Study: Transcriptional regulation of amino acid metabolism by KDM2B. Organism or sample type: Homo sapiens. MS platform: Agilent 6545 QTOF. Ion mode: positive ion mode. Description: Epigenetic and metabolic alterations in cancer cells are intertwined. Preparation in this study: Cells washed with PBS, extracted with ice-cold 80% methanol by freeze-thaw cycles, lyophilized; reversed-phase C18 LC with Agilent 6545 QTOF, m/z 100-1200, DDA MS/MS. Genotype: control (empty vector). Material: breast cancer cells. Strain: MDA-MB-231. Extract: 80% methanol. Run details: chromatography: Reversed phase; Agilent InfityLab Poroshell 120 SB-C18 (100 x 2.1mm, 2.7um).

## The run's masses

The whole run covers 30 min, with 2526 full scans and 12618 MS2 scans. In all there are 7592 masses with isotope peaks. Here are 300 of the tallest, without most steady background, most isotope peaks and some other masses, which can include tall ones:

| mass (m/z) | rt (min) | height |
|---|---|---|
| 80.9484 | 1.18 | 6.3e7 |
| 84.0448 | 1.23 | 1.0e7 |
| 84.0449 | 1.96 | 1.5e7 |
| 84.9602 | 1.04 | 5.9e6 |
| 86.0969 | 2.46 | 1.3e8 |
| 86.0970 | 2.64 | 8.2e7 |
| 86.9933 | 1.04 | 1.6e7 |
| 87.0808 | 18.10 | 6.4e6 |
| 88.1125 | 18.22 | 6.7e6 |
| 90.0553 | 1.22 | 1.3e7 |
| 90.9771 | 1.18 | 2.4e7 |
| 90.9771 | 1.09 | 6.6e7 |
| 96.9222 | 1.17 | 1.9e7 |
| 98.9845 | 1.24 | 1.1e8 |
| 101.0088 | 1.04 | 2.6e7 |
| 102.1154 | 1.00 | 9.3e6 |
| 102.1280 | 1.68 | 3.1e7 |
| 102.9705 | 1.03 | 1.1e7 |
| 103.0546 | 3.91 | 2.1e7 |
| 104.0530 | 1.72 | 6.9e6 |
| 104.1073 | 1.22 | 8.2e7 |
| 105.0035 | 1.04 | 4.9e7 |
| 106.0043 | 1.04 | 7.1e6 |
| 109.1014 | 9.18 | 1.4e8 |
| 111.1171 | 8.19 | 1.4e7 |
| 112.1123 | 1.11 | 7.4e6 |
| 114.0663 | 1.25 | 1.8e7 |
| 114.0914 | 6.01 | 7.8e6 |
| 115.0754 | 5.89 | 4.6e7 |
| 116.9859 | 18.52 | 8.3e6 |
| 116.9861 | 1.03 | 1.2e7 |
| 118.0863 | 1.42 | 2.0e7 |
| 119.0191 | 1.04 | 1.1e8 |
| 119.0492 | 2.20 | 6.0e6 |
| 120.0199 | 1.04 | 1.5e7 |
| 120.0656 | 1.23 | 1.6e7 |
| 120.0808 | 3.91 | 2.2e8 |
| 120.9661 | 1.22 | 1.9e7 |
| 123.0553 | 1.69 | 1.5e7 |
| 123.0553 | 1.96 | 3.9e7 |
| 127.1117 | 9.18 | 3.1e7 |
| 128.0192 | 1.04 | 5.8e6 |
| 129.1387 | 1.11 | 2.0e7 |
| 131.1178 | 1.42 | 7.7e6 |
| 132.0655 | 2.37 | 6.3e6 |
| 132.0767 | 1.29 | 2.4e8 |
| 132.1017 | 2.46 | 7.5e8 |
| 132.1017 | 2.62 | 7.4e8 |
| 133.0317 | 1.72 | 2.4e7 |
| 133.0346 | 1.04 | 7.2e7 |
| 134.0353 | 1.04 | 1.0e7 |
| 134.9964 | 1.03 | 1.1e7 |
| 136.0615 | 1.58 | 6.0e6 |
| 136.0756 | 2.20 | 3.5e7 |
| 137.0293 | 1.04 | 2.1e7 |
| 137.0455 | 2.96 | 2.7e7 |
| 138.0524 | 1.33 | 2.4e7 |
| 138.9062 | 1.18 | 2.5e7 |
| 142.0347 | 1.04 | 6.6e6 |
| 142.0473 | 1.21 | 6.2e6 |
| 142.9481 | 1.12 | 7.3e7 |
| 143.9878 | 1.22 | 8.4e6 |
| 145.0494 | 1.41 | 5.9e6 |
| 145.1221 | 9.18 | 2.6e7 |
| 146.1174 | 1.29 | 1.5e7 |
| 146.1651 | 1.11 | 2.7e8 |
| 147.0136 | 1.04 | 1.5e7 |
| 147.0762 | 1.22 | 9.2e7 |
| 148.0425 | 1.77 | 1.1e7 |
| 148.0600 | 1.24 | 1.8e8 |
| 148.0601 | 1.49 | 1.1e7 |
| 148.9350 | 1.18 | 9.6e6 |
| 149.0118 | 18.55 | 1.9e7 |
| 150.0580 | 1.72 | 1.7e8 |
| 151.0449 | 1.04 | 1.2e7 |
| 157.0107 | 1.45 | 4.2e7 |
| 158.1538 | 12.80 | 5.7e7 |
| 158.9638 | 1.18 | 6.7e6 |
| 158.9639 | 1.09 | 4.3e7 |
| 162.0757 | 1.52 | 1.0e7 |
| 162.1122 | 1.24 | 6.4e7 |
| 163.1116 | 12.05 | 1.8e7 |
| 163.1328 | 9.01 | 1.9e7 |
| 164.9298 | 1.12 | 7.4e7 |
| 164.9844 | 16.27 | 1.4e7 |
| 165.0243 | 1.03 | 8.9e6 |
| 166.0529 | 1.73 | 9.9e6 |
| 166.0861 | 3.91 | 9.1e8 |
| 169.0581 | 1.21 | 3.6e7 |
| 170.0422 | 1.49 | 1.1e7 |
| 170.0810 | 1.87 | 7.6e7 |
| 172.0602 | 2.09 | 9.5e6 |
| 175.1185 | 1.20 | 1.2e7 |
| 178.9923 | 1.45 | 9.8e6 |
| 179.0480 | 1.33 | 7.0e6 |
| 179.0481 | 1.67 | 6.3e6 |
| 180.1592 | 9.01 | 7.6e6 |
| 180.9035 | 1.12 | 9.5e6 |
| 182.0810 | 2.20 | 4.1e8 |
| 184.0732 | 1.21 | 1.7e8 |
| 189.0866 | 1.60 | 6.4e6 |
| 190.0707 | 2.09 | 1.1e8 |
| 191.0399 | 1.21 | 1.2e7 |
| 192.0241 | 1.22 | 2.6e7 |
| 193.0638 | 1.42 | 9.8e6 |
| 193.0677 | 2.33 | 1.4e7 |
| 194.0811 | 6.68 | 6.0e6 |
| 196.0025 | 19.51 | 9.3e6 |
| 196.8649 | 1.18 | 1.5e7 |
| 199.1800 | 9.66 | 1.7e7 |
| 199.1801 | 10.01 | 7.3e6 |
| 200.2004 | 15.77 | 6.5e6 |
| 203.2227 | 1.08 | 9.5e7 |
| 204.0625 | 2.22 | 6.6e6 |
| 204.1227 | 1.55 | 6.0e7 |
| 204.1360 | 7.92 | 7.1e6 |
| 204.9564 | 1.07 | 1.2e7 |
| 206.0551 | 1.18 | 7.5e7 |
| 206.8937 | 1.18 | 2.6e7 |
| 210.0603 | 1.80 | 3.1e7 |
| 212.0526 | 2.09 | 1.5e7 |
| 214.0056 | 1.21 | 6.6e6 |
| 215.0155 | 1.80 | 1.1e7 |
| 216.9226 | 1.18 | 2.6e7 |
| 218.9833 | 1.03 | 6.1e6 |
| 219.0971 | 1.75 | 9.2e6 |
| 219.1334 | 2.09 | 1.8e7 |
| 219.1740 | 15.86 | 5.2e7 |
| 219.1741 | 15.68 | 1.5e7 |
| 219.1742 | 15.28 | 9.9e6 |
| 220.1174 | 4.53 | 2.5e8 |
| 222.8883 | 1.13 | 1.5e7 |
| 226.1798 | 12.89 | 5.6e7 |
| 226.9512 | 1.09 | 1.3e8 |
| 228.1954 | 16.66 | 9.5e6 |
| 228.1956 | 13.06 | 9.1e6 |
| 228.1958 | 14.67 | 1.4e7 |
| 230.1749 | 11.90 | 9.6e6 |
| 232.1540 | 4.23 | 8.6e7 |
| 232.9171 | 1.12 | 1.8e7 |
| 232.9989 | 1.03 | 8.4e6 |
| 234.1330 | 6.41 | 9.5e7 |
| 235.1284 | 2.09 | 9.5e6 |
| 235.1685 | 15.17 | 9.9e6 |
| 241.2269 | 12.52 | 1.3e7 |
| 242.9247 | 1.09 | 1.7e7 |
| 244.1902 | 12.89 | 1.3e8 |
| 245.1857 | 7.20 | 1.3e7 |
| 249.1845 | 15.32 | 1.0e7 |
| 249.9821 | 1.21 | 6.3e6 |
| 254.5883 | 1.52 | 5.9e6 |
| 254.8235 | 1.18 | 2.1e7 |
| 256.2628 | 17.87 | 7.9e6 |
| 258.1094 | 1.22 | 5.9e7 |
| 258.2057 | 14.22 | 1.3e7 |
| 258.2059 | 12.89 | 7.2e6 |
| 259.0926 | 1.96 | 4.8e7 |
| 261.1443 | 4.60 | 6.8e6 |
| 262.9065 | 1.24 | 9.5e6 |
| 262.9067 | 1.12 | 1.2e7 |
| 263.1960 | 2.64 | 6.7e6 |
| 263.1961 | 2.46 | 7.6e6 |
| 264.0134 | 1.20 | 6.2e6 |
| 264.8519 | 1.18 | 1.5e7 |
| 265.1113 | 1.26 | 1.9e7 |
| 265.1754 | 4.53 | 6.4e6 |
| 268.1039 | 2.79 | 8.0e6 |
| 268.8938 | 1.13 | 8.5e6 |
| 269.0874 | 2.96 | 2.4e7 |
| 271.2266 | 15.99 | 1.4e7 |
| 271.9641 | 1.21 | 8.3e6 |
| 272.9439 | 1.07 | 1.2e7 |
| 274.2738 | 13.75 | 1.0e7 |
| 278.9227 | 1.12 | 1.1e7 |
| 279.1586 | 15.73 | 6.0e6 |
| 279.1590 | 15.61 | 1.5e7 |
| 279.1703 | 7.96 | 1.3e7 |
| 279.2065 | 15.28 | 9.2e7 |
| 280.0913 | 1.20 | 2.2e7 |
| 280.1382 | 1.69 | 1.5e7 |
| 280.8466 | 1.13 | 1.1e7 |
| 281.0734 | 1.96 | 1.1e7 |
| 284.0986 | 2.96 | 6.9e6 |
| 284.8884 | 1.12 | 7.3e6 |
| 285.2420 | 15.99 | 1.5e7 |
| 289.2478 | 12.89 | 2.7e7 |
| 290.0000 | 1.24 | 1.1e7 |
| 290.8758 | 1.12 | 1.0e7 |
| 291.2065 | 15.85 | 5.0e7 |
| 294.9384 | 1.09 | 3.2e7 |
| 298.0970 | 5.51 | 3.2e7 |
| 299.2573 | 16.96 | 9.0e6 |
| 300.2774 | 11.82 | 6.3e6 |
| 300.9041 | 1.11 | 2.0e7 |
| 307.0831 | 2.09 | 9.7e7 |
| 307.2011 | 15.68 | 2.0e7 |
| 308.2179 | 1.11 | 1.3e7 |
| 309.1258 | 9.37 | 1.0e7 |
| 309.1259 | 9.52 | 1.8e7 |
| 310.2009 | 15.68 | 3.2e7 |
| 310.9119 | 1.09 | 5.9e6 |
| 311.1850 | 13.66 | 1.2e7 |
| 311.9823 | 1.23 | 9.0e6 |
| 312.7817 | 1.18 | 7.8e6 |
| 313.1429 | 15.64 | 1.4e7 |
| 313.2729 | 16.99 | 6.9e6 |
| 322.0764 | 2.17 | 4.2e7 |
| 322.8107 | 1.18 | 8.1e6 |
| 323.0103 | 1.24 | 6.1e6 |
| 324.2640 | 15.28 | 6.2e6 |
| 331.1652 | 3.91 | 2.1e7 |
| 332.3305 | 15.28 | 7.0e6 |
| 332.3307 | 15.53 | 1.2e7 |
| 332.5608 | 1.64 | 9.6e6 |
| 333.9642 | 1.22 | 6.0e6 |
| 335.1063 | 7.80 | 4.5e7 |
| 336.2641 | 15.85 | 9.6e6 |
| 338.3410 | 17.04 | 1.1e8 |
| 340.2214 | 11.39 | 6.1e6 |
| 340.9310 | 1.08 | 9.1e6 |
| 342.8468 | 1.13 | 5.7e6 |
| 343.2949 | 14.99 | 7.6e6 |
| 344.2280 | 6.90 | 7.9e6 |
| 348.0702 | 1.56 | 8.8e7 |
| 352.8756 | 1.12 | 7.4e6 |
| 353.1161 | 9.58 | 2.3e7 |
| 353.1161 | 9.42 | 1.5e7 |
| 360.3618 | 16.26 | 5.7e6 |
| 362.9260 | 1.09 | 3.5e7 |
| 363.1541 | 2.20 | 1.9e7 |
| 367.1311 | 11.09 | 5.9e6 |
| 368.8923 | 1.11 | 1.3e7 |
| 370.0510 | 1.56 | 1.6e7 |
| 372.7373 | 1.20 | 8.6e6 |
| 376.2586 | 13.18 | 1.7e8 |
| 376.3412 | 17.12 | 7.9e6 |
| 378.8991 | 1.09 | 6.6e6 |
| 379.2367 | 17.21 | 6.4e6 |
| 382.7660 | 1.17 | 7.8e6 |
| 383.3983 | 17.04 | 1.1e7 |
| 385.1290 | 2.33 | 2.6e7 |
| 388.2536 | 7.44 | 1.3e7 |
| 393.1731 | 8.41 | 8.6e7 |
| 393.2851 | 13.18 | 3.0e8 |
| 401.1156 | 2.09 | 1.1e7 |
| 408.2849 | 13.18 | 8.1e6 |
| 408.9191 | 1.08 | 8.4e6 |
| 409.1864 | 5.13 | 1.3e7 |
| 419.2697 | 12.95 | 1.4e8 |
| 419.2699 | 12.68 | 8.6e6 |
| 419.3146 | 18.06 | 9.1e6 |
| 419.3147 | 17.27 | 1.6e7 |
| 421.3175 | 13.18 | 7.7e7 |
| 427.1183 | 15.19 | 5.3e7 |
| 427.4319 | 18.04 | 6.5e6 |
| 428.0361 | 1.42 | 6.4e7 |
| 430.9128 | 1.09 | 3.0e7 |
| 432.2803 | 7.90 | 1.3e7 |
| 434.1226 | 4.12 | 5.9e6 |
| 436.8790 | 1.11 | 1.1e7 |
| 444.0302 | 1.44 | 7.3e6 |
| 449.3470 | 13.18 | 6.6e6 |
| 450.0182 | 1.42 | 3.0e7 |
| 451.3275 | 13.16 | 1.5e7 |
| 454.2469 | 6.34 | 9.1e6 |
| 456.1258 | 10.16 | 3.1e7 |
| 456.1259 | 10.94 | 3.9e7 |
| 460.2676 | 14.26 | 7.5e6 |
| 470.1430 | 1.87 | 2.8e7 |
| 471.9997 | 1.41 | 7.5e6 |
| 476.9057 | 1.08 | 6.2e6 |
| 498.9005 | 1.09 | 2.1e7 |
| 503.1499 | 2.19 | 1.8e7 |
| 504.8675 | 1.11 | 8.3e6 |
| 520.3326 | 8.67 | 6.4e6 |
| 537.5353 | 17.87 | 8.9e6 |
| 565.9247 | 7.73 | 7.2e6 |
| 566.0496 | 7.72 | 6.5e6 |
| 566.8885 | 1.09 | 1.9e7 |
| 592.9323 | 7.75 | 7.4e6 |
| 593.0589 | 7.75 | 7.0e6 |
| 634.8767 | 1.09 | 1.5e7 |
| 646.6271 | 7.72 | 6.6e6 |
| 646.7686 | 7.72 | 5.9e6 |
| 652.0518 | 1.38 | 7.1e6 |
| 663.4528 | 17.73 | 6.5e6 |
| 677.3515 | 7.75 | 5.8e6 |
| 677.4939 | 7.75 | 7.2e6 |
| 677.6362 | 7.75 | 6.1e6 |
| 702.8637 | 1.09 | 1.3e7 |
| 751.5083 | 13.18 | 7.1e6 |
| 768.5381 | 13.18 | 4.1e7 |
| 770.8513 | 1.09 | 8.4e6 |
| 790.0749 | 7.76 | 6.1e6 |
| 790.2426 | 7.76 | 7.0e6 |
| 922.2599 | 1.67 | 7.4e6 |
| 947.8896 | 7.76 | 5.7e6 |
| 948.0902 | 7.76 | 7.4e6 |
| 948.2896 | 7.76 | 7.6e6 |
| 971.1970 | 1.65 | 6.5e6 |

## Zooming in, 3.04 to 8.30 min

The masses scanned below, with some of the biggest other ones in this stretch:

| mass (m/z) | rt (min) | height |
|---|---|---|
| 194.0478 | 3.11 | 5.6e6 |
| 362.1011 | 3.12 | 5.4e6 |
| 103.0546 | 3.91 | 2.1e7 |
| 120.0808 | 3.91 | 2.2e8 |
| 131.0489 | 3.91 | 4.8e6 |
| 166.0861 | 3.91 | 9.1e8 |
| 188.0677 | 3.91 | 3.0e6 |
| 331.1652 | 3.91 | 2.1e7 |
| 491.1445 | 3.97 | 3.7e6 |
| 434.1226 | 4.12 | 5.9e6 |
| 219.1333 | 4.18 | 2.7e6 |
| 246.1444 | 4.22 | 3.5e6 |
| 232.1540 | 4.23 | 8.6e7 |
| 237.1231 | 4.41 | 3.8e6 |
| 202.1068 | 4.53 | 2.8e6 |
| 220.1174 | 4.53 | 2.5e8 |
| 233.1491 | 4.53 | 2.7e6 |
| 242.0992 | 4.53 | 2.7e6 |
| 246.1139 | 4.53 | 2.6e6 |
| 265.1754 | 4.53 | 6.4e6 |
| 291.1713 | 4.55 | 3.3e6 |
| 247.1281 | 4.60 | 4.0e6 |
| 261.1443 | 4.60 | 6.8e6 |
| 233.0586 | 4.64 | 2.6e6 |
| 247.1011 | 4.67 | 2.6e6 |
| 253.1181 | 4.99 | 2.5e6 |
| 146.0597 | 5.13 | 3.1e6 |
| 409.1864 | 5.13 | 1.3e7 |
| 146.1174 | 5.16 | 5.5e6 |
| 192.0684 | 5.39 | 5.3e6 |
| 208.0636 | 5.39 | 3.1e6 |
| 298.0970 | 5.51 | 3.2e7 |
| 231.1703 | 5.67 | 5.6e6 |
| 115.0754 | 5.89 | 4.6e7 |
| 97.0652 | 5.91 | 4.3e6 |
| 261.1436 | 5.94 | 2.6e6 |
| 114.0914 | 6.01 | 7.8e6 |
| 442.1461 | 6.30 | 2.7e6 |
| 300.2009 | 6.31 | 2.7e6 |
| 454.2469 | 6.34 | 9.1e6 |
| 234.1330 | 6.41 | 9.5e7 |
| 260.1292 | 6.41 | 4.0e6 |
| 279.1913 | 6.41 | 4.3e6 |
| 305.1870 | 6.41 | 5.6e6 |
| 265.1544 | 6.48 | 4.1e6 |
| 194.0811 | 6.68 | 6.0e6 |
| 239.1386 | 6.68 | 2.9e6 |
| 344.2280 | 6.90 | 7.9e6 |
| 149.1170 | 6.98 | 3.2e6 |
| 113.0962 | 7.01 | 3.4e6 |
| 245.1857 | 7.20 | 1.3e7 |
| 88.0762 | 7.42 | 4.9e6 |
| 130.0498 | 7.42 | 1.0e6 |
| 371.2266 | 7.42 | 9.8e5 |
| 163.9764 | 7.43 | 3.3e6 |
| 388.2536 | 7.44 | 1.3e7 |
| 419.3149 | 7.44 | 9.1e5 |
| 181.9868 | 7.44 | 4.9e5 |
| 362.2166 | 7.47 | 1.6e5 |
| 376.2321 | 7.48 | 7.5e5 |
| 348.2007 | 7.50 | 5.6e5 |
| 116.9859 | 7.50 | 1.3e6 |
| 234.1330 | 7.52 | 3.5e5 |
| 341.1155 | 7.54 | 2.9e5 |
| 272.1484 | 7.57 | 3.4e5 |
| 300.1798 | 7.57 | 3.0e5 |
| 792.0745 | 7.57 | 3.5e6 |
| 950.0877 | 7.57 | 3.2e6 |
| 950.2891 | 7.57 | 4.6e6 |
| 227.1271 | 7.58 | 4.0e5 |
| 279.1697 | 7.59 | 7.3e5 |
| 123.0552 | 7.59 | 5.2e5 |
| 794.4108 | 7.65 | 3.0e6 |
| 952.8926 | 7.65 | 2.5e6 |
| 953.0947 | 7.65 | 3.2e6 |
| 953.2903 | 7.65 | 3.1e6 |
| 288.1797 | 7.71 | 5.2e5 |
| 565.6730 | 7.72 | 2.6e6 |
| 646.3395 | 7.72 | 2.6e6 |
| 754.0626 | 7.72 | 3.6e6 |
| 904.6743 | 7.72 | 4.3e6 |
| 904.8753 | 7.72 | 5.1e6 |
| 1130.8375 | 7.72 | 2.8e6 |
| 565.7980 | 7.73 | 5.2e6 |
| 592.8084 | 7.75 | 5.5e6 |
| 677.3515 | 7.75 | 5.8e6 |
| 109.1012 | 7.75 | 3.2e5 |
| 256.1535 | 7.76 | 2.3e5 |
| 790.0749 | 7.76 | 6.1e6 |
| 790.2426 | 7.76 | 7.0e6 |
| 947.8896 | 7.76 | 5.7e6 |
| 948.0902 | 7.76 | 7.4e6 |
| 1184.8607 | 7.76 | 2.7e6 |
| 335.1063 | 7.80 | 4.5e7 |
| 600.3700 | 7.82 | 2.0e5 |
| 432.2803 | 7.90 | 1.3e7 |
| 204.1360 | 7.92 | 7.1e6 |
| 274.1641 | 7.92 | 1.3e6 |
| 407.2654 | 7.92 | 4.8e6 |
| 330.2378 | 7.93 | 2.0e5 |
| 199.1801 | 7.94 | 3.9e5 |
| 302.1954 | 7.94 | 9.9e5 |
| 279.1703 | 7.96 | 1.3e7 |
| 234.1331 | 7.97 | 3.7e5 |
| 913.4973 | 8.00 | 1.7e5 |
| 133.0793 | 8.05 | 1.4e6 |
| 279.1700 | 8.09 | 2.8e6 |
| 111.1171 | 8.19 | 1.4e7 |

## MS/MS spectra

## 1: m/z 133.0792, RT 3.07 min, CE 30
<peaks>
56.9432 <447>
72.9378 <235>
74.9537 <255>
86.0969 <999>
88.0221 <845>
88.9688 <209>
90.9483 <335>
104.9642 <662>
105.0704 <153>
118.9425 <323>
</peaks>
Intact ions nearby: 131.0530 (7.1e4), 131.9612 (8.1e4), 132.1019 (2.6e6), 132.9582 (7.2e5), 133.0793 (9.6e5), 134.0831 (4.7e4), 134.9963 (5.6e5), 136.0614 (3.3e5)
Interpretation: Tentative composition C5H13N2S+. Much of the strong signal is not assigned to this ion.

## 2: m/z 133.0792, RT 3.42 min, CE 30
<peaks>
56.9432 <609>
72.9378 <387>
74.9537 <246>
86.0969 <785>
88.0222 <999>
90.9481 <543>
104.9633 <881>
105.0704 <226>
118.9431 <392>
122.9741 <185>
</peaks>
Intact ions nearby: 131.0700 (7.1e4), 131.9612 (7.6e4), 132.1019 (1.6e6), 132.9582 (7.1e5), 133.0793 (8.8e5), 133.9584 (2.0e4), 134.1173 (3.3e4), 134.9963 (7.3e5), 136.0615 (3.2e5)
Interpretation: Tentative composition C5H13N2S+. Much of the strong signal is not assigned to this ion.

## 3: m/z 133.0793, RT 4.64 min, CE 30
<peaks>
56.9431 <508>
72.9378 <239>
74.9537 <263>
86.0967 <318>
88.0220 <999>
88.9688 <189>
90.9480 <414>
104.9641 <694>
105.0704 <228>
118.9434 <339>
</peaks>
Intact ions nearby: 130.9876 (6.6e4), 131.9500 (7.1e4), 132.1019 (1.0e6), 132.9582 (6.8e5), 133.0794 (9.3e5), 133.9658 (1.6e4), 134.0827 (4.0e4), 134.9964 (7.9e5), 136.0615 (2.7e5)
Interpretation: Tentative composition C5H13N2S+. Much of the strong signal is not assigned to this ion.

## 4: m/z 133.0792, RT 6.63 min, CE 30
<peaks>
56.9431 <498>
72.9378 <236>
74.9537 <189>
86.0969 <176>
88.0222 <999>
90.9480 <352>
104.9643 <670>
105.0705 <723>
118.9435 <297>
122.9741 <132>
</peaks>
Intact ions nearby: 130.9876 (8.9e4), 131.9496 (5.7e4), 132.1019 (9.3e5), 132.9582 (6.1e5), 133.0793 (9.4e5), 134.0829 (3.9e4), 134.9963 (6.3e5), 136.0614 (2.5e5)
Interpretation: Tentative composition C5H13N2S+. Much of the strong signal is not assigned to this ion.

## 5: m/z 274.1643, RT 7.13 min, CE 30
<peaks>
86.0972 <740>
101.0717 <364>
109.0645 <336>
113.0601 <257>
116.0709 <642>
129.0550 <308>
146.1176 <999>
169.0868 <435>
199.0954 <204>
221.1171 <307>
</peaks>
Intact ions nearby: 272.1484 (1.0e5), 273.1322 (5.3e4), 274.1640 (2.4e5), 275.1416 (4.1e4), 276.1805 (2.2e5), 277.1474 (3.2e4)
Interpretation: Tentative composition C13H24NO5+. Estimated probability 0.87. Class: Carboxylic acids and derivatives.
Annotated peaks:
86.0972: C5H12N+
109.0645: C7H9O+
113.0601: C6H9O2+
116.0709: C5H10NO2+
129.0550: C6H9O3+
146.1176: C7H16NO2+
169.0868: C9H13O3+
221.1171: C13H17O3+

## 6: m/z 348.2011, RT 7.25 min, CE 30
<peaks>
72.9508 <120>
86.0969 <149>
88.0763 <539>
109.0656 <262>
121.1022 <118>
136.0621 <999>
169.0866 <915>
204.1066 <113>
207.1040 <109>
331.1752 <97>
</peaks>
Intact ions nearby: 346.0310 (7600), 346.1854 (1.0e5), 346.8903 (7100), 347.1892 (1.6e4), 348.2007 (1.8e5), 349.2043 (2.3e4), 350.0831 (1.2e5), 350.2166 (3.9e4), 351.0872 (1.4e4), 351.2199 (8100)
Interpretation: Tentative composition C16H30NO7+. The call may need more than this one scan. Estimated probability 0.68.
Annotated peaks:
109.0656: C7H9O+
121.1022: C9H13+
169.0866: C9H13O3+
331.1752: C16H27O7+

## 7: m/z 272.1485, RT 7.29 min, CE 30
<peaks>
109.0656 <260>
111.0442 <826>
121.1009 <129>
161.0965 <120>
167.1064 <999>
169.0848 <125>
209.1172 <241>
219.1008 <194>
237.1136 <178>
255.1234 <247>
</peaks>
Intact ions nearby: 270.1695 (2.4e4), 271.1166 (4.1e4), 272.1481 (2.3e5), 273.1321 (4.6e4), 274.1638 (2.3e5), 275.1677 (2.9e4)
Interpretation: Likely formula C13H18O5 ([M+NH4]+, ion C13H22NO5+). Estimated probability 0.96.
Annotated peaks:
109.0656: C7H9O+
111.0442: C6H7O2+
121.1009: C9H13+
161.0965: C11H13O+
167.1064: C10H15O2+
209.1172: C12H17O3+
237.1136: C13H17O4+
255.1234: C13H19O5+

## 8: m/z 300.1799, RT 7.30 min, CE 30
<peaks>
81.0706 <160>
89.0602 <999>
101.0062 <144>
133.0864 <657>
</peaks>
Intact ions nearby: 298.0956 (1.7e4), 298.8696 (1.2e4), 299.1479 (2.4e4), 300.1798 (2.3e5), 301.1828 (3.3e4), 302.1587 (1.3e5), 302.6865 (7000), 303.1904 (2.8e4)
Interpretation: Ion formula C15H26NO5+; adduct and structure open. Estimated probability 0.98.
Annotated peaks:
81.0706: C6H9+
89.0602: C4H9O2+
133.0864: C6H13O3+

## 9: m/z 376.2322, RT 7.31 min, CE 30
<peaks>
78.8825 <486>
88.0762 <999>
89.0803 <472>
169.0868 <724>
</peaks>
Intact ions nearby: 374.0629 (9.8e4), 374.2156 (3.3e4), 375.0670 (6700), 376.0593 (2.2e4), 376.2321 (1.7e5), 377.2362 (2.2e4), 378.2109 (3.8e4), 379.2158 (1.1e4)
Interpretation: Tentative composition C18H34NO7+. This scan alone may not settle the call. Estimated probability 0.78.
Annotated peaks:
88.0762: C4H10NO+
169.0868: C9H13O3+
Candidates for C18H33NO7 [M+H]+, with the chance of each:
CCCCCCCC1OCC(O)C(C(O)C(O)C(=O)N2CCOCC2)O1 0.20
CCCCCCC1(C)OCC(O)C(C(O)C(O)C(=O)N2CCOCC2)O1 0.07
CC(C)(C)OC(=O)CCOCCN(CCOCC=O)C(=O)OC(C)(C)C 0.04
not listed 0.69

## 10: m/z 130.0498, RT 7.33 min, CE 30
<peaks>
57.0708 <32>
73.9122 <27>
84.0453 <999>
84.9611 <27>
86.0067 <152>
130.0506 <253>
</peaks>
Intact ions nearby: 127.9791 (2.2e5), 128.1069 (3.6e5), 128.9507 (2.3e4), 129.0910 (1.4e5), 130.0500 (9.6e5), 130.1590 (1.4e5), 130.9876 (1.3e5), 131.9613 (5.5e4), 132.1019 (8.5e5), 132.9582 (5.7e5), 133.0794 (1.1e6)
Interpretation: Ion formula C5H8NO3+; adduct and structure open. Estimated probability 0.99. Class: Carboxylic acids and derivatives.
Annotated peaks:
84.0453: C4H6NO+
130.0506: C5H8NO3+ precursor

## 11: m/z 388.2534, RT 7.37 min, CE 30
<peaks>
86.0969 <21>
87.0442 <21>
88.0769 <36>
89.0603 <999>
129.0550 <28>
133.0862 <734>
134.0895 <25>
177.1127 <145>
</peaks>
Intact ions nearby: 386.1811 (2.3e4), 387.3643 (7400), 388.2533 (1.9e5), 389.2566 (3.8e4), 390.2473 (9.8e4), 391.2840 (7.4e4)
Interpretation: [M+NH4]+ of C16H34O9: Octaethylene glycol, OCCOCCOCCOCCOCCOCCOCCOCCO. Estimated probability 0.91. Class: Organooxygen compounds.
Annotated peaks:
89.0603: C4H9O2+
133.0862: C6H13O3+
177.1127: C8H17O4+
Candidates for C16H34O9 [M+NH4]+, with the chance of each:
Octaethylene glycol, OCCOCCOCCOCCOCCOCCOCCOCCO 0.91
not listed 0.09

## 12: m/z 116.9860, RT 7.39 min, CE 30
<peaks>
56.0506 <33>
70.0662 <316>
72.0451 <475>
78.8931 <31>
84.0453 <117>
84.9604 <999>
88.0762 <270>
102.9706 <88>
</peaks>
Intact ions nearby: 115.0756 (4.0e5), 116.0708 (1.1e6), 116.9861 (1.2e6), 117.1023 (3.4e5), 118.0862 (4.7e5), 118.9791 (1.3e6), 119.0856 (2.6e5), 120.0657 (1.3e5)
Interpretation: Losses from the precursor: CH4O to 84.9604.

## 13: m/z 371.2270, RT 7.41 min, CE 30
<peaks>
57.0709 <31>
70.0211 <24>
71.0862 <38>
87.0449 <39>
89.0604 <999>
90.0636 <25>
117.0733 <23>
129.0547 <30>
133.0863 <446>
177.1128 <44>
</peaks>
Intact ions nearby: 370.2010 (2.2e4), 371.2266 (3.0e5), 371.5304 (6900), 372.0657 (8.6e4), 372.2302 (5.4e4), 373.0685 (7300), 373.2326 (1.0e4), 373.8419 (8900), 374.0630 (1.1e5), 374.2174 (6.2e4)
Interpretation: Appears at about the same time as scan 11, and the two masses fit one molecule, C16H34O9, as [M+NH4]+ there and [M+H]+ here. [M+H]+ of C16H34O9: Octaethylene glycol, OCCOCCOCCOCCOCCOCCOCCOCCO. Estimated probability 0.90. Class: Organooxygen compounds.
Annotated peaks:
89.0604: C4H9O2+
133.0863: C6H13O3+
177.1128: C8H17O4+
Candidates for C16H34O9 [M+H]+, with the chance of each:
Octaethylene glycol, OCCOCCOCCOCCOCCOCCOCCOCCO 0.90
not listed 0.10

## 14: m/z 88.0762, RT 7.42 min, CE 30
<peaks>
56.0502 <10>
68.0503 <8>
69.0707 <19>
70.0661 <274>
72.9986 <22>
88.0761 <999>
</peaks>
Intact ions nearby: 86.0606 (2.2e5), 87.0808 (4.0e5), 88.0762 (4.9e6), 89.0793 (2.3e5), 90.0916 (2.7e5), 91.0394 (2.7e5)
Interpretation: Ion formula C4H10NO+; adduct and structure open. Estimated probability 0.92.
Annotated peaks:
70.0661: C4H8N+
88.0761: C4H10NO+ precursor
Candidates, with the chance of each:
Diethanolamine, OCCNCCO as [M+H-H2O]+ 0.28
1,2-dimethylaziridin-2-ol, CN1CC1(C)O as [M+H]+ 0.05
2-(1-Aziridinyl)ethanol, OCCN1CC1 as [M+H]+ 0.04
not listed 0.63

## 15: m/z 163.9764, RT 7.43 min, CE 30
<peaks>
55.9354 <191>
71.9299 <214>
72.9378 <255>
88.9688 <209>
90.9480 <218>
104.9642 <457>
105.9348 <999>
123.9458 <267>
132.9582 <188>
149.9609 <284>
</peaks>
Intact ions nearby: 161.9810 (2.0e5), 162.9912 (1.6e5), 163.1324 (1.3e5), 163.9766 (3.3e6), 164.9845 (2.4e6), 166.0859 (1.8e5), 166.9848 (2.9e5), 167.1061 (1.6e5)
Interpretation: Reads as inorganic or metal-containing ion. Estimated probability 0.80.

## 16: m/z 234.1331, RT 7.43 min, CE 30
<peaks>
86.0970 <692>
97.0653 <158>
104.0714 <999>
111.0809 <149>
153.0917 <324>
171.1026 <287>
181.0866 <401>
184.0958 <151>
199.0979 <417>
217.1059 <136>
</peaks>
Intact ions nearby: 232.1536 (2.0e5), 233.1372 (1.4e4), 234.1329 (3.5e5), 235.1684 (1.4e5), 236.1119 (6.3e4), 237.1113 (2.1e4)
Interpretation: Ion formula C10H20NO5+; adduct and structure open. Estimated probability 1.00.
Annotated peaks:
97.0653: C6H9O+
111.0809: C7H11O+
153.0917: C9H13O2+
171.1026: C9H15O3+
181.0866: C10H13O3+
199.0979: C10H15O4+

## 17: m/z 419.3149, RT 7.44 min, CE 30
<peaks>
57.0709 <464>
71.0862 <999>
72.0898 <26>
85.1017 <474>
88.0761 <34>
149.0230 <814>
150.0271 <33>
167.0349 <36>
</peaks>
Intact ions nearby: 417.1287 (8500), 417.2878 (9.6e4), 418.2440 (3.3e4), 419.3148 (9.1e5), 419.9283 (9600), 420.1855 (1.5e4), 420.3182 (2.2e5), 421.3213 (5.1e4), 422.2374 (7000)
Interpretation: Likely formula C26H42O4 ([M+H]+, ion C26H43O4+). The call may need more than this one scan. Estimated probability 0.71.
Annotated peaks:
57.0709: C4H9+
71.0862: C5H11+
85.1017: C6H13+
149.0230: C8H5O3+

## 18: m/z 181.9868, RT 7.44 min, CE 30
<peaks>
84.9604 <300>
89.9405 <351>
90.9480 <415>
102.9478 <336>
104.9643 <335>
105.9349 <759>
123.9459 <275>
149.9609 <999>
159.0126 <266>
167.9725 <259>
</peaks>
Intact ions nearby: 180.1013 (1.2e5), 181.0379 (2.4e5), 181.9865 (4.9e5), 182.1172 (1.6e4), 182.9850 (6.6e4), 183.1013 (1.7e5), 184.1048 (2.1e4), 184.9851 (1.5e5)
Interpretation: Reads as inorganic or metal-containing ion. Estimated probability 0.80.

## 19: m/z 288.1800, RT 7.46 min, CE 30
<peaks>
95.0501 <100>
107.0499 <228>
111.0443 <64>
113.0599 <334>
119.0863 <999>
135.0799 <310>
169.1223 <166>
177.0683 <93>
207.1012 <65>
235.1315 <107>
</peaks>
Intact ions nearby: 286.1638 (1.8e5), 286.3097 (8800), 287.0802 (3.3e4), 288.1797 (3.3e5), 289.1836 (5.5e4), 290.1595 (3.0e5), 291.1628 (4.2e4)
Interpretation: Likely formula C14H22O5 ([M+NH4]+, ion C14H26NO5+). Estimated probability 0.75.
Annotated peaks:
95.0501: C6H7O+
107.0499: C7H7O+
111.0443: C6H7O2+
113.0599: C6H9O2+
119.0863: C9H11+
135.0799: C9H11O+
169.1223: C10H17O2+

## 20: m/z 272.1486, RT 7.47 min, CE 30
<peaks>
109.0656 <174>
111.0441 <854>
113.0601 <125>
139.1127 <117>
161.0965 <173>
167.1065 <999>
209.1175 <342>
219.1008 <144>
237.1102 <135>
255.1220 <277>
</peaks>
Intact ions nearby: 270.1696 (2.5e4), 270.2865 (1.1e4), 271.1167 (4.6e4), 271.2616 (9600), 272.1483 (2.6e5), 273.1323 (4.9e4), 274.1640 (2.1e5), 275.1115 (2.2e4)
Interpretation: Likely formula C13H18O5 ([M+NH4]+, ion C13H22NO5+). Estimated probability 0.85.
Annotated peaks:
109.0656: C7H9O+
111.0441: C6H7O2+
113.0601: C6H9O2+
139.1127: C9H15O+
161.0965: C11H13O+
167.1065: C10H15O2+
209.1175: C12H17O3+

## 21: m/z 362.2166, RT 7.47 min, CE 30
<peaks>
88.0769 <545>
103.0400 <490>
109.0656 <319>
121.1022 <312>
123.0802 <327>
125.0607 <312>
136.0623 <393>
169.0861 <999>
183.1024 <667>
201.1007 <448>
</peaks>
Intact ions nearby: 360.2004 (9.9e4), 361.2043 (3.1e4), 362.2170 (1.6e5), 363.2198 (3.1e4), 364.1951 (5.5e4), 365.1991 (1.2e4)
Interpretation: Tentative composition C17H32NO7+. Estimated probability 0.70.
Annotated peaks:
88.0769: C4H10NO+
103.0400: C4H7O3+
109.0656: C7H9O+
121.1022: C9H13+
123.0802: C8H11O+
125.0607: C7H9O2+
169.0861: C9H13O3+
183.1024: C10H15O3+

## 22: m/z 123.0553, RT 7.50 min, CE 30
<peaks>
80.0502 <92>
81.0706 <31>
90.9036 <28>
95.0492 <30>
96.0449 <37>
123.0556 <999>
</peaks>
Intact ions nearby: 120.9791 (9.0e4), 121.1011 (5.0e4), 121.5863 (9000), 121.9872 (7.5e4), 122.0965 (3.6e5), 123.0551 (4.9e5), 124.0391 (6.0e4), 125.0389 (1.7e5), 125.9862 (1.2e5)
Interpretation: Likely Nicotinamide, NC(=O)c1cccnc1 or a close isomer (C6H6N2O, [M+H]+). Estimated probability 0.73. Class: Pyridines and derivatives.
Annotated peaks:
80.0502: C5H6N+
96.0449: C5H6NO+
123.0556: C6H7N2O+ precursor
Candidates for C6H6N2O [M+H]+, with the chance of each:
Nicotinamide, NC(=O)c1cccnc1 0.44
Isonicotinamide, NC(=O)c1ccncc1 0.05
not listed 0.51

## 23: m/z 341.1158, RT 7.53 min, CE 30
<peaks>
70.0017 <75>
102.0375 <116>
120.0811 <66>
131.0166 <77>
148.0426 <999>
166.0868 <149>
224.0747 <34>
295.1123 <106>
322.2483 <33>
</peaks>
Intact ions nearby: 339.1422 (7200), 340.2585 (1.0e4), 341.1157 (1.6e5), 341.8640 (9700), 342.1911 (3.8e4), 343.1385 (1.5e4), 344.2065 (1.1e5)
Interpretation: Likely formula C15H20N2O5S ([M+H]+, ion C15H21N2O5S+). Estimated probability 1.00. Class: Carboxylic acids and derivatives.
Annotated peaks:
102.0375: C4H8NS+
120.0811: C8H10N+
131.0166: C5H7O2S+
148.0426: C5H10NO2S+
166.0868: C9H12NO2+
295.1123: C14H19N2O3S+
Candidates for C15H20N2O5S [M+H]+, with the chance of each:
CC(NC(CS)C(=O)O)C(=O)NC(Cc1ccccc1)C(=O)O (in silico) 0.07
CC(NC(CS)C(=O)NC(Cc1ccccc1)C(=O)O)C(=O)O (in silico) 0.06
not listed 0.87

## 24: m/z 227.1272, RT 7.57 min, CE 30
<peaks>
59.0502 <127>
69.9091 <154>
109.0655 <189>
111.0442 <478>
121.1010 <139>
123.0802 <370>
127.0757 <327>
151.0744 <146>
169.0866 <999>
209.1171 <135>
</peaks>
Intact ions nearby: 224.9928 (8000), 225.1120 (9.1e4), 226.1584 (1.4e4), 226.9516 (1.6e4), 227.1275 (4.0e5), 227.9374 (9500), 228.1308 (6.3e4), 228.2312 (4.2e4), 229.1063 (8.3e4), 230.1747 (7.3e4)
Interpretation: Likely formula C12H18O4 ([M+H]+, ion C12H19O4+). Estimated probability 0.85.
Annotated peaks:
59.0502: C3H7O+
109.0655: C7H9O+
111.0442: C6H7O2+
121.1010: C9H13+
123.0802: C8H11O+
127.0757: C7H11O2+
169.0866: C9H13O3+
209.1171: C12H17O3+

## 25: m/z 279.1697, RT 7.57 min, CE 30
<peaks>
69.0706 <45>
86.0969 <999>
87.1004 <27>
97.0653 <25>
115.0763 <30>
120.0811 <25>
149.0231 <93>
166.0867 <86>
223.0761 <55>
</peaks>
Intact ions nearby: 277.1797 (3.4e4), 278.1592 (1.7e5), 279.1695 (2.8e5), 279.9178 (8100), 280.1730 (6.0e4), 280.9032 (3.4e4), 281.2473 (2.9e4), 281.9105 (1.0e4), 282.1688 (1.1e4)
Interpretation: Likely formula C15H22N2O3 ([M+H]+, ion C15H23N2O3+). Estimated probability 0.99. Class: Carboxylic acids and derivatives.
Annotated peaks:
69.0706: C5H9+
86.0969: C5H12N+
149.0231: C8H5O3+
166.0867: C9H12NO2+
Candidates for C15H22N2O3 [M+H]+, with the chance of each:
H-Ile-Phe, CCC(C)C(N)C(=O)NC(Cc1ccccc1)C(=O)O 0.17
H-Leu-Phe-OH, CC(C)CC(N)C(=O)NC(Cc1ccccc1)C(=O)O 0.06
not listed 0.77

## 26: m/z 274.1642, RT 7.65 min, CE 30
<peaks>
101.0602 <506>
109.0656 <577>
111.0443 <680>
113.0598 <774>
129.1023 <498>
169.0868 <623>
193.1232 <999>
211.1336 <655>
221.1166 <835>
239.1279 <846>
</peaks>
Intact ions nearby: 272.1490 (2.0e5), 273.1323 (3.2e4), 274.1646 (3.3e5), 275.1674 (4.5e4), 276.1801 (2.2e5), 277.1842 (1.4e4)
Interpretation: Ion formula C13H24NO5+; adduct and structure open. Estimated probability 1.00.
Annotated peaks:
101.0602: C5H9O2+
109.0656: C7H9O+
111.0443: C6H7O2+
113.0598: C6H9O2+
169.0868: C9H13O3+
193.1232: C12H17O2+
211.1336: C12H19O3+
239.1279: C13H19O4+

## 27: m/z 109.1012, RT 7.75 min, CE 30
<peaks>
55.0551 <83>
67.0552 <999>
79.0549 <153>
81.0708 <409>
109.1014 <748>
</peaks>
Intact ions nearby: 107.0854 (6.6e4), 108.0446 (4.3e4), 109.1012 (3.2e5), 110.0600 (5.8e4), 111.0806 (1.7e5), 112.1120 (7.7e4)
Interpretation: Ion formula C8H13+; adduct and structure open. Estimated probability 1.00.
Annotated peaks:
55.0551: C4H7+
67.0552: C5H7+
79.0549: C6H7+
81.0708: C6H9+
109.1014: C8H13+ precursor

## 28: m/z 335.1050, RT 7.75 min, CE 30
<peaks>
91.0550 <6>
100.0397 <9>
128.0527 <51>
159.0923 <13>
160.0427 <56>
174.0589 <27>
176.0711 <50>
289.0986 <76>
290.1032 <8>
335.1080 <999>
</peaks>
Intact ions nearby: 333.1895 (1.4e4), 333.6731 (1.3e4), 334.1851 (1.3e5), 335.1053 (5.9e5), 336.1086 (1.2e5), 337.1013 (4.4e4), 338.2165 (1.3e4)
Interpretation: Likely Penicillin G, CC1(C)SC2C(NC(=O)Cc3ccccc3)C(=O)N2C1C(=O)O or a close isomer (C16H18N2O4S, [M+H]+). Estimated probability 0.86. Class: Peptidomimetics.
Annotated peaks:
91.0550: C7H7+
100.0397: C4H6NO2+
128.0527: C6H10NS+
159.0923: C10H11N2+
160.0427: C6H10NO2S+
174.0589: C7H12NO2S+
176.0711: C10H10NO2+
335.1080: C16H19N2O4S+ precursor

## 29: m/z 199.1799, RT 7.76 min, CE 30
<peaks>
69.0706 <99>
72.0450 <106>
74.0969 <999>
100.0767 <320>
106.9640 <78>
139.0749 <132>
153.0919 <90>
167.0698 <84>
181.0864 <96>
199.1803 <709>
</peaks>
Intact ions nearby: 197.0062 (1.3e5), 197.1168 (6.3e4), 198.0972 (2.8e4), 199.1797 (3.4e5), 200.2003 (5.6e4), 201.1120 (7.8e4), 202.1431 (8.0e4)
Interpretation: Likely formula C11H22N2O ([M+H]+, ion C11H23N2O+). Estimated probability 0.91. Class: Organic carbonic acids and derivatives.
Annotated peaks:
69.0706: C5H9+
72.0450: C3H6NO+
74.0969: C4H12N+
100.0767: C5H10NO+
199.1803: C11H23N2O+ precursor
Candidates for C11H22N2O [M+H]+, with the chance of each:
3-cyclohexyl-1,1-diethylurea, CCN(CC)C(=O)NC1CCCCC1 0.42
3-(cyclopentylmethyl)-1,1-diethylurea, CCN(CC)C(=O)NCC1CCCC1 0.06
not listed 0.52

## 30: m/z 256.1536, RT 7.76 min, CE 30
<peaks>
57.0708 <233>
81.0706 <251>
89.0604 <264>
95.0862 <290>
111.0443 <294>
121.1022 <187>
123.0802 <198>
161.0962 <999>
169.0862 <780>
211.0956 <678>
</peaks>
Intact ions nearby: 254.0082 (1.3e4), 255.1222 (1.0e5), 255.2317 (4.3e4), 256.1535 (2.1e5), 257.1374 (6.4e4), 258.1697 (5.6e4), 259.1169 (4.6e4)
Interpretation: Tentative composition C13H22NO4+. Estimated probability 0.58.
Annotated peaks:
57.0708: C4H9+
81.0706: C6H9+
89.0604: C4H9O2+
95.0862: C7H11+
111.0443: C6H7O2+
121.1022: C9H13+
123.0802: C8H11O+
161.0962: C11H13O+
169.0862: C9H13O3+

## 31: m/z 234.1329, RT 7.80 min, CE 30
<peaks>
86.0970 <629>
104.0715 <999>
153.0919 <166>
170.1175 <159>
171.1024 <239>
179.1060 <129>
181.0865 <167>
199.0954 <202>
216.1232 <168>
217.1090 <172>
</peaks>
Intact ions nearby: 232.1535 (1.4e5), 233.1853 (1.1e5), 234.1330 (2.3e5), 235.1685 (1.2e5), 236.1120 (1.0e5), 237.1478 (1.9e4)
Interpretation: Ion formula C10H20NO5+; adduct and structure open. Estimated probability 1.00.
Annotated peaks:
153.0919: C9H13O2+
170.1175: C9H16NO2+
171.1024: C9H15O3+
181.0865: C10H13O3+
216.1232: C10H18NO4+

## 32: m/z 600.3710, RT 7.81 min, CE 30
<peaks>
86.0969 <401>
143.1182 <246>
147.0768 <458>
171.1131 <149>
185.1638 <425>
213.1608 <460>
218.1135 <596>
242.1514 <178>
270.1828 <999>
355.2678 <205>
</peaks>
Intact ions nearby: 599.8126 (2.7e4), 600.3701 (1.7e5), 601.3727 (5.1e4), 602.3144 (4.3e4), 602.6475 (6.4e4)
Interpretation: Tentative composition C27H50N7O8+. The call may need more than this one scan. Estimated probability 0.56.
Annotated peaks:
86.0969: C5H12N+
143.1182: C7H15N2O+
147.0768: C5H11N2O3+
171.1131: C8H15N2O2+
213.1608: C11H21N2O2+
218.1135: C8H16N3O4+
242.1514: C11H20N3O3+
270.1828: C13H24N3O3+
355.2678: C13H35N6O5+

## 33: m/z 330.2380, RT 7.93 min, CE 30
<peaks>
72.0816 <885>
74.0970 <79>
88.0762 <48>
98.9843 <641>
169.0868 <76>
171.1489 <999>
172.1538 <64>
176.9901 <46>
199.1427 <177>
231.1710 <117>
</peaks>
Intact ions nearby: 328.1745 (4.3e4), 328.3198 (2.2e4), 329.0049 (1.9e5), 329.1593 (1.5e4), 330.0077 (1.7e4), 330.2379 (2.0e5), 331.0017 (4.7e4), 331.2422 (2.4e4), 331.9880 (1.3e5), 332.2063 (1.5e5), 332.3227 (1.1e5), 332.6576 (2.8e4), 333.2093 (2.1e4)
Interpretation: Fragments with one fitting formula: 169.0868 C9H13O3+, 74.0970 C4H12N+.

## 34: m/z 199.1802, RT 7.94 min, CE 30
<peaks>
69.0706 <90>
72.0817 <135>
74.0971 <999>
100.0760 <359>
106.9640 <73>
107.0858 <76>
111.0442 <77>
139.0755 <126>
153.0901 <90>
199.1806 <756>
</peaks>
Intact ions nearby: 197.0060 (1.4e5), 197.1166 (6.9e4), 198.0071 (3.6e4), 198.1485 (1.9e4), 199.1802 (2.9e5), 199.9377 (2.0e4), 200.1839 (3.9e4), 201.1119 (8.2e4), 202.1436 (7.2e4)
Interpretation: Likely formula C11H22N2O ([M+H]+, ion C11H23N2O+). Estimated probability 0.91. Class: Organic carbonic acids and derivatives.
Annotated peaks:
69.0706: C5H9+
72.0817: C4H10N+
74.0971: C4H12N+
100.0760: C5H10NO+
107.0858: C8H11+
199.1806: C11H23N2O+ precursor
Candidates for C11H22N2O [M+H]+, with the chance of each:
3-cyclohexyl-1,1-diethylurea, CCN(CC)C(=O)NC1CCCCC1 0.42
3-(cyclopentylmethyl)-1,1-diethylurea, CCN(CC)C(=O)NCC1CCCC1 0.06
not listed 0.52

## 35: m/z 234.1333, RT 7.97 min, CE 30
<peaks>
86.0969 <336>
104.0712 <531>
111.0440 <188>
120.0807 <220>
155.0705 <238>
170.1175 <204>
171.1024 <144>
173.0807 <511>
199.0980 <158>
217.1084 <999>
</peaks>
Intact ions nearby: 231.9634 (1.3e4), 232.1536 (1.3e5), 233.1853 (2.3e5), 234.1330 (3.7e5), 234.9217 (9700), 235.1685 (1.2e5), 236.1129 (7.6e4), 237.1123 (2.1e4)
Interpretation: Ion formula C10H20NO5+; adduct and structure open. Estimated probability 1.00.
Annotated peaks:
111.0440: C6H7O2+
155.0705: C8H11O3+
170.1175: C9H16NO2+
171.1024: C9H15O3+
173.0807: C8H13O4+
199.0980: C10H15O4+
217.1084: C10H17O5+

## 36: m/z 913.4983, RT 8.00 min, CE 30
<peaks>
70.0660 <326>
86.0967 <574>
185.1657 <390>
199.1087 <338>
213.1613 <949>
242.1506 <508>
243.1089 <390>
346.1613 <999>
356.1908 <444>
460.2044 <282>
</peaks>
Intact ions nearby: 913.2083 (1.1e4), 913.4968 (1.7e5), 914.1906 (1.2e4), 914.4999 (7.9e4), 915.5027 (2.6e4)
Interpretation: Fragments with one fitting formula: 86.0967 C5H12N+. Often a marker: 86.0967 (leucine or isoleucine immonium); isomers are possible.

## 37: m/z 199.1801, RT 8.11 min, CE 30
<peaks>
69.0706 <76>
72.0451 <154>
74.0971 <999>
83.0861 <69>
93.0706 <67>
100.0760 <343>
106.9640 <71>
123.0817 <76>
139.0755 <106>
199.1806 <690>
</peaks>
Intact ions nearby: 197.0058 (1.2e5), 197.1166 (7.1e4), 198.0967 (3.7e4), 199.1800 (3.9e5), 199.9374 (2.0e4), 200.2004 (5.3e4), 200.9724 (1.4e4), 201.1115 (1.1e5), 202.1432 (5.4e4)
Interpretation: Likely formula C11H22N2O ([M+H]+, ion C11H23N2O+). Estimated probability 0.94. Class: Organic carbonic acids and derivatives.
Annotated peaks:
69.0706: C5H9+
72.0451: C3H6NO+
74.0971: C4H12N+
83.0861: C6H11+
93.0706: C7H9+
100.0760: C5H10NO+
199.1806: C11H23N2O+ precursor
Candidates for C11H22N2O [M+H]+, with the chance of each:
3-cyclohexyl-1,1-diethylurea, CCN(CC)C(=O)NC1CCCCC1 0.17
not listed 0.83

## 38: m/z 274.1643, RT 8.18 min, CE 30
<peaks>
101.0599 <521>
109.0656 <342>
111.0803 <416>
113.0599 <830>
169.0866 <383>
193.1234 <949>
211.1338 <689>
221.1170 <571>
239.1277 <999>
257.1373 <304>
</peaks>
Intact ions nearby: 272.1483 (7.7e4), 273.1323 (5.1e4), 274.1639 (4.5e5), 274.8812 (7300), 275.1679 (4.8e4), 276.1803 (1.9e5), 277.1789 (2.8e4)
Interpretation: Likely formula C13H20O5 ([M+NH4]+, ion C13H24NO5+). Estimated probability 0.96.
Annotated peaks:
101.0599: C5H9O2+
109.0656: C7H9O+
111.0803: C7H11O+
113.0599: C6H9O2+
169.0866: C9H13O3+
193.1234: C12H17O2+
211.1338: C12H19O3+
221.1170: C13H17O3+
239.1277: C13H19O4+
Candidates for C13H20O5 [M+NH4]+, with the chance of each:
CC1CC(C)(C2OC(=O)C(C)C(O)C2C)OC1=O 0.37
CC(=O)C1(C)CC2(O)CC(C)(C(C)=O)OC2(C)O1 0.08
not listed 0.55

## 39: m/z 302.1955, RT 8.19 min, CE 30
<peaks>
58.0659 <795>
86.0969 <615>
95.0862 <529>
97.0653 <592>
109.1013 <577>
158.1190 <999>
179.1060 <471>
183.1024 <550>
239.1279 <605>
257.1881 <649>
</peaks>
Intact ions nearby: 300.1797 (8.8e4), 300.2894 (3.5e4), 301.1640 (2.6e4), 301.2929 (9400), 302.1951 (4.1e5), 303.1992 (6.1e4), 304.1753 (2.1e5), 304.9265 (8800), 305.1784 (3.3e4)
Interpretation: Tentative composition C15H28NO5+. Estimated probability 0.83.
Annotated peaks:
58.0659: C3H8N+
86.0969: C5H12N+
95.0862: C7H11+
97.0653: C6H9O+
109.1013: C8H13+
158.1190: C8H16NO2+
183.1024: C10H15O3+
239.1279: C13H19O4+

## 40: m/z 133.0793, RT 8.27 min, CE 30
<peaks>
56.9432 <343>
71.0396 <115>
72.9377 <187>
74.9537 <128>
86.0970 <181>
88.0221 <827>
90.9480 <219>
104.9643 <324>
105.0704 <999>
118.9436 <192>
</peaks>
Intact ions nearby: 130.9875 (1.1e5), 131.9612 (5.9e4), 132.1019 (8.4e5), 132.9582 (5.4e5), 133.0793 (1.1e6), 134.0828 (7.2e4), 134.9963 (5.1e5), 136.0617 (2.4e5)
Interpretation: Tentative composition C5H13N2S+. Much of the strong signal is not assigned to this ion.

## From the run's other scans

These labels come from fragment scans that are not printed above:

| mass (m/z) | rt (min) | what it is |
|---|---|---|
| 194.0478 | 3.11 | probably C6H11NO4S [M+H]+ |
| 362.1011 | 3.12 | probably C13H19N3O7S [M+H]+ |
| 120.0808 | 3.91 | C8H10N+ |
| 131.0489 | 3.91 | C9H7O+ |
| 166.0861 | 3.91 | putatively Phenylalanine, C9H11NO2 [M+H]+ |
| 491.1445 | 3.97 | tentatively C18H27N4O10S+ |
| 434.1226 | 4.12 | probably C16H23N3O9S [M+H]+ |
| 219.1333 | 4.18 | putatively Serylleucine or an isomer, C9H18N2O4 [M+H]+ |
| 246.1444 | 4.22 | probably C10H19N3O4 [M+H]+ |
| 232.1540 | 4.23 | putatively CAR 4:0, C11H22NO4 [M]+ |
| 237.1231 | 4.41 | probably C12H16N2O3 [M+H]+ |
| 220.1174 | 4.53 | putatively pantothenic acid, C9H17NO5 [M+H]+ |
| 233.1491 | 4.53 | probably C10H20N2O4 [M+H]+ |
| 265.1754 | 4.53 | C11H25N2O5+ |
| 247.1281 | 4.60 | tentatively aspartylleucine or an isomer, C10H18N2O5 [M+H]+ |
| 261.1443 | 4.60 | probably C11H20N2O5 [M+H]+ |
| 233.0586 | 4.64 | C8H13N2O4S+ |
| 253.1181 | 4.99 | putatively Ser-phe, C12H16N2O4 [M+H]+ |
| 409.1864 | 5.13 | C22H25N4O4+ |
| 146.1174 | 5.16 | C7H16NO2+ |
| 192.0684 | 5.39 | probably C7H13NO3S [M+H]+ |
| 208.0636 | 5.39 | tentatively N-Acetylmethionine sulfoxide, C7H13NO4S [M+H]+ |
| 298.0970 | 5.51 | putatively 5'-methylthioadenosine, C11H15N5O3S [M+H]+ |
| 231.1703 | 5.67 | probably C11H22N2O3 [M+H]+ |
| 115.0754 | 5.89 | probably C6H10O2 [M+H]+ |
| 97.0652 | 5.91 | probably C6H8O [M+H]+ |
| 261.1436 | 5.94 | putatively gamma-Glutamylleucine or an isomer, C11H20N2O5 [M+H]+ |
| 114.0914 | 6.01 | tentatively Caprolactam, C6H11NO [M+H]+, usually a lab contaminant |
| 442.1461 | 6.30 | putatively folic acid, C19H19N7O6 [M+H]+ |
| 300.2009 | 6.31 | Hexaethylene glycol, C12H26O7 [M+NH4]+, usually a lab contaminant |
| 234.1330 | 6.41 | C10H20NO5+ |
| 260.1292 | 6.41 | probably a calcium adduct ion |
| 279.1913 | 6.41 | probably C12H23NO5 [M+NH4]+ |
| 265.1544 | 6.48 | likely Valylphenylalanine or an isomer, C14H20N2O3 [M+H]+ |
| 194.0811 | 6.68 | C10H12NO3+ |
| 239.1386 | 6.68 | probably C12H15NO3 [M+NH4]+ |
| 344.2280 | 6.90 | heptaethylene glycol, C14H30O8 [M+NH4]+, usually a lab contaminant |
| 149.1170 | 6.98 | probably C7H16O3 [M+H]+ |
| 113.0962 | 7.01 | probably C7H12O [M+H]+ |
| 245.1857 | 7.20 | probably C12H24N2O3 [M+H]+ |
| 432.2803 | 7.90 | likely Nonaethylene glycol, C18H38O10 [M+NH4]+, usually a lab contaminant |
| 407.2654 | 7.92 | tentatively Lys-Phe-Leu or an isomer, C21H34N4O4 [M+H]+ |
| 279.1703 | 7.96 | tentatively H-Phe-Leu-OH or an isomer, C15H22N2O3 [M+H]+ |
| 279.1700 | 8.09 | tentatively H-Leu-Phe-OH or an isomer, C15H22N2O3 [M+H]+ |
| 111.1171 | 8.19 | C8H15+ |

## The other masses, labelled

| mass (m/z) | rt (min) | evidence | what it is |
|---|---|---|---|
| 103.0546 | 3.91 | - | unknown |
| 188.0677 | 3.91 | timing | probably [M+Na]+ of the molecule that gives 166.0861 (putatively Phenylalanine) |
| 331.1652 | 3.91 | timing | probably [2M+H]+ of the molecule that gives 166.0861 (putatively Phenylalanine) |
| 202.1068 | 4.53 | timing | probably [M+H-H2O]+ of the molecule that gives 220.1174 (putatively pantothenic acid) |
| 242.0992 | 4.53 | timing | probably [M+Na]+ of the molecule that gives 220.1174 (putatively pantothenic acid) |
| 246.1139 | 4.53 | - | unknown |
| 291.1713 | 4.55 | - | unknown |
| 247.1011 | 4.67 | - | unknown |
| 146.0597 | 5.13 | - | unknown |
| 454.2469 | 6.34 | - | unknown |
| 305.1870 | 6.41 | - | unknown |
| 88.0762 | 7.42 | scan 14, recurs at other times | C4H10NO+ (perhaps background, or a peak's tail) |
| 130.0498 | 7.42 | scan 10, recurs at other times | C5H8NO3+ (perhaps background, or a peak's tail) |
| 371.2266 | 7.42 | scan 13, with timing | probably [M+H]+ of the molecule that gives 388.2536 (Octaethylene glycol), usually a lab contaminant |
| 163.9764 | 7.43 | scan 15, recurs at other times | probably an inorganic or metal-containing ion (perhaps background, or a peak's tail) |
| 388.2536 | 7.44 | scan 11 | Octaethylene glycol, C16H34O9 [M+NH4]+, usually a lab contaminant |
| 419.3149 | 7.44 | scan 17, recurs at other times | probably C26H42O4 [M+H]+ (perhaps background, or a peak's tail) |
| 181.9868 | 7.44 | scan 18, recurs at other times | probably an inorganic or metal-containing ion (perhaps background, or a peak's tail) |
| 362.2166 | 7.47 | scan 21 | tentatively C17H32NO7+ |
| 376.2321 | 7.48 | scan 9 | tentatively C18H34NO7+ |
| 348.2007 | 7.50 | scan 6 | tentatively C16H30NO7+ |
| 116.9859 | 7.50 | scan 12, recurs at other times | unknown (perhaps background, or a peak's tail) |
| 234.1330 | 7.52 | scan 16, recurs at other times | C10H20NO5+ (perhaps background, or a peak's tail) |
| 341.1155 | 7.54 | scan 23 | probably C15H20N2O5S [M+H]+ |
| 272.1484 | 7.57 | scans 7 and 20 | probably C13H18O5 [M+NH4]+ |
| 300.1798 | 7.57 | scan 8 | C15H26NO5+ |
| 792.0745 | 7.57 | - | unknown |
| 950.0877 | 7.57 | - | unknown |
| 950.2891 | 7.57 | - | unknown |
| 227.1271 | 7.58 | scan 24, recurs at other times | probably C12H18O4 [M+H]+ (perhaps background, or a peak's tail) |
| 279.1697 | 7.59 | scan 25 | probably C15H22N2O3 [M+H]+ |
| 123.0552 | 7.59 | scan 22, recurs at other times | likely Nicotinamide or an isomer, C6H6N2O [M+H]+ (perhaps background, or a peak's tail) |
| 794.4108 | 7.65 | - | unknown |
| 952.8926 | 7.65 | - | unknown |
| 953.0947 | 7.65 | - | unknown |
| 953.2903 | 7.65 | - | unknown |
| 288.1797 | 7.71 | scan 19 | probably C14H22O5 [M+NH4]+ |
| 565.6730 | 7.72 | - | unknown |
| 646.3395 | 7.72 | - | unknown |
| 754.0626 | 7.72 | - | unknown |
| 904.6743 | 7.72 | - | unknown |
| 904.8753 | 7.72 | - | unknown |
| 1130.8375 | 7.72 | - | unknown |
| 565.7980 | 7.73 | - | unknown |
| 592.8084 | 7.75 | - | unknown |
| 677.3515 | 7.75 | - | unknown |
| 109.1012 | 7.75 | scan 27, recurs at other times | C8H13+ (perhaps background, or a peak's tail) |
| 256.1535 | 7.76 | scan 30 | tentatively C13H22NO4+ |
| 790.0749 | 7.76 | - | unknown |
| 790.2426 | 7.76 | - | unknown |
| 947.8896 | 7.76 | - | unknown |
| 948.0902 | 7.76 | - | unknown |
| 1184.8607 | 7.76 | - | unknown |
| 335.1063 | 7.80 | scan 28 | likely Penicillin G or an isomer, C16H18N2O4S [M+H]+ |
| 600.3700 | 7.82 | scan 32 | tentatively C27H50N7O8+ |
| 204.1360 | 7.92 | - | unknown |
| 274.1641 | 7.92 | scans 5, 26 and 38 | probably C13H20O5 [M+NH4]+ |
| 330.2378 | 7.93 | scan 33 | unknown |
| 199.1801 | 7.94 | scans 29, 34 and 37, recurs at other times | probably C11H22N2O [M+H]+ (perhaps background, or a peak's tail) |
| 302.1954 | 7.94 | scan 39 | tentatively C15H28NO5+ |
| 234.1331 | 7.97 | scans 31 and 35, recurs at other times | C10H20NO5+ (perhaps background, or a peak's tail) |
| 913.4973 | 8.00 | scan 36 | unknown |
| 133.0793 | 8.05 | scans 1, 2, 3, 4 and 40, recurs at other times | tentatively C5H13N2S+ (the spectrum may be mixed) (perhaps background, or a peak's tail) |

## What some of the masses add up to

- At 3.91 min, 3 masses probably come from one molecule, putatively Phenylalanine (C9H11NO2): 166.0861 [M+H]+, 188.0677 [M+Na]+ and 331.1652 [2M+H]+.
- At 4.53 min, 3 masses probably come from one molecule, putatively pantothenic acid (C9H17NO5): 220.1174 [M+H]+, 242.0992 [M+Na]+ and 202.1068 [M+H-H2O]+.
- At 7.44 min, 2 masses probably come from one molecule, Octaethylene glycol (C16H34O9), usually a lab contaminant: 388.2536 [M+NH4]+ and 371.2266 [M+H]+.